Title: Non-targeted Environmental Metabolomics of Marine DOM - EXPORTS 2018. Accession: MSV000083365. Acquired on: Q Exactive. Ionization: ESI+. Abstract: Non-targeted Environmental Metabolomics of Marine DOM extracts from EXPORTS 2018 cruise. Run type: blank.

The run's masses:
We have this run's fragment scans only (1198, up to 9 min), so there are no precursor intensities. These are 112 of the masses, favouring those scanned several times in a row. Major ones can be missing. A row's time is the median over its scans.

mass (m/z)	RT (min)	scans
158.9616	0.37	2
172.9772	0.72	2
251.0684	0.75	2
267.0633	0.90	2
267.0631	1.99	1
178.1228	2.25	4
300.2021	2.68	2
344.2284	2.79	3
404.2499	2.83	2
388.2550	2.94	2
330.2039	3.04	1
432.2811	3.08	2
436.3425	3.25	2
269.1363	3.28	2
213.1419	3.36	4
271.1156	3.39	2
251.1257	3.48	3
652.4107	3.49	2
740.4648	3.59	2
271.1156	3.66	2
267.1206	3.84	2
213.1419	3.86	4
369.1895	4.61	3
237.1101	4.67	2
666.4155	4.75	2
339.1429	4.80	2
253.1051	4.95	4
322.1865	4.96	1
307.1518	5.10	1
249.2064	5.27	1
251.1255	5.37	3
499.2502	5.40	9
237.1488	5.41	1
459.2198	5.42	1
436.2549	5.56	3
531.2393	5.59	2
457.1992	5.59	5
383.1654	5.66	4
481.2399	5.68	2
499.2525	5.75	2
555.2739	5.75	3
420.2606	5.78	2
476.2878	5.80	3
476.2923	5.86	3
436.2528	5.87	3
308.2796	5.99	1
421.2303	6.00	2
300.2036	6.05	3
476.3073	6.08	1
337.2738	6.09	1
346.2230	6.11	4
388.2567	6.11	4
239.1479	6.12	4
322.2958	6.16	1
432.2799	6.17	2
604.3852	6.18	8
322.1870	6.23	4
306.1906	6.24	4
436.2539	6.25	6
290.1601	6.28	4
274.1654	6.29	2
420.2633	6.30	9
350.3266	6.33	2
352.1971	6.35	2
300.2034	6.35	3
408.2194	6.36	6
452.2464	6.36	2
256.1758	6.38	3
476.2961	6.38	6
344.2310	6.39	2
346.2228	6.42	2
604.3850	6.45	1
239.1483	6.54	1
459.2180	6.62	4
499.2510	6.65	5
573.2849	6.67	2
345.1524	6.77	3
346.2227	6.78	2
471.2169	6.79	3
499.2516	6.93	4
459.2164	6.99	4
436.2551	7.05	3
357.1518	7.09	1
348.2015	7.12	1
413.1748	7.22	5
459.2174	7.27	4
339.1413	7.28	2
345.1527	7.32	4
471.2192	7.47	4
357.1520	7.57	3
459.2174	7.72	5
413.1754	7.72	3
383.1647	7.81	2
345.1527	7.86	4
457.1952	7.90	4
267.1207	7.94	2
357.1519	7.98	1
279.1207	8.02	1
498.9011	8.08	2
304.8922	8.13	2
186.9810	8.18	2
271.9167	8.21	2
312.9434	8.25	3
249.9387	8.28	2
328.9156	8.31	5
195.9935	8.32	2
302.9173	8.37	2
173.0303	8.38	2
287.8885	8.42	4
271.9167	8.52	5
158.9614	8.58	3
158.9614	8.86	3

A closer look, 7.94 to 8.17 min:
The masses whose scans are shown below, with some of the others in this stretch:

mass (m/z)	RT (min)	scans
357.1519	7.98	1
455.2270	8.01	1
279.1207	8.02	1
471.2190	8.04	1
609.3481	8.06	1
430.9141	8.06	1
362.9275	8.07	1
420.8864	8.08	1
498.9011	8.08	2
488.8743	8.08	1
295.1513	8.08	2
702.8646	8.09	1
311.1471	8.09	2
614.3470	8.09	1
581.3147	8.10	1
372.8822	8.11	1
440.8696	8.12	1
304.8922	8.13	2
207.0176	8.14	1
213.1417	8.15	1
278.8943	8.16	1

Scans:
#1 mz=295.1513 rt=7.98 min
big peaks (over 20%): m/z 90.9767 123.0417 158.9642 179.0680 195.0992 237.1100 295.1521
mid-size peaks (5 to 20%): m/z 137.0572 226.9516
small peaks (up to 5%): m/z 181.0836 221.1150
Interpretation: Best ion formula, uncertain: C14H24NaO5+. Confidence 0.58.
Fragment ions:
- 179.0680: C8H12NaO3+
- 195.0992: C9H16NaO3+
- 237.1100: C11H18NaO4+ loss of C3H6O
- 295.1521: C14H24NaO5+ precursor

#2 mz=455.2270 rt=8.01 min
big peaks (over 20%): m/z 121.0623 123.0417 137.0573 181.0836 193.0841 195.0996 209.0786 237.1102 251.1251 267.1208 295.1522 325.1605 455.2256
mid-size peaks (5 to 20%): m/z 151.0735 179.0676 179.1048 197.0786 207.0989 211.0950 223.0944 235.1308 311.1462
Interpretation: Likely formula C21H36O9 ([M+Na]+, ion C21H36NaO9+). Confidence 0.92.
Fragment ions:
- 121.0623: C6H10NaO+
- 151.0735: C7H12NaO2+
- 179.0676: C8H12NaO3+
- 179.1048: C9H16NaO2+
- 181.0836: C8H14NaO3+
- 193.0841: C9H14NaO3+
- 195.0996: C9H16NaO3+
- 197.0786: C8H14NaO4+
- 207.0989: C10H16NaO3+
- 209.0786: C9H14NaO4+
- 211.0950: C9H16NaO4+
- 223.0944: C10H16NaO4+
- 235.1308: C12H20NaO3+
- 237.1102: C11H18NaO4+
- 251.1251: C12H20NaO4+
- 267.1208: C12H20NaO5+
- 295.1522: C14H24NaO5+
- 311.1462: C14H24NaO6+
- 455.2256: C21H36NaO9+ precursor

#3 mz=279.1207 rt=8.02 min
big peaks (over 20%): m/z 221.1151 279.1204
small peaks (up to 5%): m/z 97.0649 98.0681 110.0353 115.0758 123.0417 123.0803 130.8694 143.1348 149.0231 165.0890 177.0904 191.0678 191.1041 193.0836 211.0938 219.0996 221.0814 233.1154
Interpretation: Likely formula C13H20O5 ([M+Na]+, ion C13H20NaO5+). Confidence 0.74.
Fragment ions:
- 97.0649: C6H9O+
- 115.0758: C6H11O2+
- 165.0890: C8H14NaO2+
- 177.0904: C11H13O2+
- 191.0678: C9H12NaO3+ loss of C4H8O2
- 191.1041: C10H16NaO2+ loss of C3H4O3
- 193.0836: C9H14NaO3+ loss of C4H6O2
- 211.0938: C9H16NaO4+ loss of C4H4O
- 219.0996: C11H16NaO3+ loss of C2H4O2
- 221.1151: C11H18NaO3+ loss of C2H2O2
- 233.1154: C12H18NaO3+ loss of CH2O2
- 279.1204: C13H20NaO5+ precursor

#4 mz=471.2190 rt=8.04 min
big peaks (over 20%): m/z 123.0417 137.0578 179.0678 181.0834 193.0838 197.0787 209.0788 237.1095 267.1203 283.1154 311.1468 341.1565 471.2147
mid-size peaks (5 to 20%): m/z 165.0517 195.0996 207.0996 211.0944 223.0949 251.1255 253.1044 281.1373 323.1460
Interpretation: Candidate ion formulas, none certain: C21H36NaO10+ 0.14. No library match.

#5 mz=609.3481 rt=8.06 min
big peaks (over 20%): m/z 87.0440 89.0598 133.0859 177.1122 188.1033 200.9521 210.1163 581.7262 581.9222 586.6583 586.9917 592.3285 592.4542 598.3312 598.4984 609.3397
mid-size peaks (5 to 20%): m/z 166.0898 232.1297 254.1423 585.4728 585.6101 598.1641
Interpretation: Low-mass fragments fit 133.0859 C6H13O3+, 89.0598 C4H9O2+, 87.0440 C4H7O2+. No confident formula. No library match.

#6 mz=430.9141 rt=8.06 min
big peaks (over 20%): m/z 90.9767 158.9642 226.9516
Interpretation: Likely salt cluster ion. Confidence 0.84.

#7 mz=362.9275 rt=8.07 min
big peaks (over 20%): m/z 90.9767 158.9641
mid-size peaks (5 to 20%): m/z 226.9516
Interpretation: Likely salt cluster ion. Confidence 0.80.

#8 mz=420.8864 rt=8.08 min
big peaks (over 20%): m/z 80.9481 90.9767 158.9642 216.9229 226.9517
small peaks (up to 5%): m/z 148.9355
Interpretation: Likely inorganic or metal-containing ion. Confidence 0.80.

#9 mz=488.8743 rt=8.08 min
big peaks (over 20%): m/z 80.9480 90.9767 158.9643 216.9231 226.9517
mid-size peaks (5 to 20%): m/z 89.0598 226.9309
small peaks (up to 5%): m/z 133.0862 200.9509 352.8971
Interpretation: Likely inorganic or metal-containing ion. Confidence 0.80.

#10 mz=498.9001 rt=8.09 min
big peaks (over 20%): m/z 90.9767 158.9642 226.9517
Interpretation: Likely salt cluster ion. Confidence 0.96.

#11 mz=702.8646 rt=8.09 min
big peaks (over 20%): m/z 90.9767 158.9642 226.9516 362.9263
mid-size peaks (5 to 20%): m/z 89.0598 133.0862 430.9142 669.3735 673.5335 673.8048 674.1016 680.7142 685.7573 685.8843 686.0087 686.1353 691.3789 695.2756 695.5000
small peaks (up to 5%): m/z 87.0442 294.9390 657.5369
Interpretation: Low-mass fragments fit 133.0862 C6H13O3+, 89.0598 C4H9O2+. No confident formula. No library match.

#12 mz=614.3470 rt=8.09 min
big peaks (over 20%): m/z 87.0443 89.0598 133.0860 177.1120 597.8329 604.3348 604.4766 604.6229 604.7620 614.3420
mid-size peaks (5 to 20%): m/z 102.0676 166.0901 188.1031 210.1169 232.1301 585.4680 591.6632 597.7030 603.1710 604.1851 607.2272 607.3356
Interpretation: Low-mass fragments fit 133.0860 C6H13O3+, 89.0598 C4H9O2+, 87.0443 C4H7O2+. No confident formula. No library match.

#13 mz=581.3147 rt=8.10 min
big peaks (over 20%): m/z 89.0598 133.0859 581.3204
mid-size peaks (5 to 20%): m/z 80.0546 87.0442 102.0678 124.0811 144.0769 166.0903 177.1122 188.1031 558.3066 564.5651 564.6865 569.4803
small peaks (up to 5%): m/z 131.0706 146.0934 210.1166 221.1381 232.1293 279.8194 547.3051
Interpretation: Low-mass fragments fit 144.0769 C5H10N3O2+, 133.0859 C6H13O3+, 131.0706 C6H11O3+, 89.0598 C4H9O2+, 87.0442 C4H7O2+. No confident formula. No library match.

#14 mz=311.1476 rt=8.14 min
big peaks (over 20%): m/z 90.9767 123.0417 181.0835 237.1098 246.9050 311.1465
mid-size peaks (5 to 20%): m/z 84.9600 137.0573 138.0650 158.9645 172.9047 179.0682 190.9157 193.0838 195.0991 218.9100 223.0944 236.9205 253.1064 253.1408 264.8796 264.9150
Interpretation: Likely formula C14H24O6 ([M+Na]+, ion C14H24NaO6+). Confidence 0.90.
Fragment ions:
- 179.0682: C8H12NaO3+
- 181.0835: C8H14NaO3+
- 193.0838: C9H14NaO3+
- 195.0991: C9H16NaO3+
- 223.0944: C10H16NaO4+ loss of C4H8O2
- 237.1098: C11H18NaO4+ loss of C3H6O2
- 253.1408: C12H22NaO4+ loss of C2H2O2
- 311.1465: C14H24NaO6+ precursor

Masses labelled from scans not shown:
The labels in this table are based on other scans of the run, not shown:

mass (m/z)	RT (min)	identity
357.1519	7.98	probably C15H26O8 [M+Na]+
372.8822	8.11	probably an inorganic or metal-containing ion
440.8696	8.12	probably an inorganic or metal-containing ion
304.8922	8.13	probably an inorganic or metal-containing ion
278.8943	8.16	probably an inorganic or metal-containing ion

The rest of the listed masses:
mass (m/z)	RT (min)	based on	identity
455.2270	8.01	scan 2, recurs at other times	probably C21H36O9 [M+Na]+ (perhaps background, or a peak's tail)
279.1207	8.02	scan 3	probably C13H20O5 [M+Na]+
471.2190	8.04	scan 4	unknown
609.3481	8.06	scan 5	unknown
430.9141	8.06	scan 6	probably a salt cluster ion
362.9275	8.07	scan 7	probably a salt cluster ion
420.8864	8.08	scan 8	probably an inorganic or metal-containing ion
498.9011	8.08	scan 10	probably a salt cluster ion
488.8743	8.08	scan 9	probably an inorganic or metal-containing ion
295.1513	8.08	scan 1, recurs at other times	tentatively C14H24NaO5+ (perhaps background, or a peak's tail)
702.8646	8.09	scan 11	unknown
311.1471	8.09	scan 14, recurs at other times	probably C14H24O6 [M+Na]+ (perhaps background, or a peak's tail)
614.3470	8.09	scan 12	unknown
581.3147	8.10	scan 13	unknown
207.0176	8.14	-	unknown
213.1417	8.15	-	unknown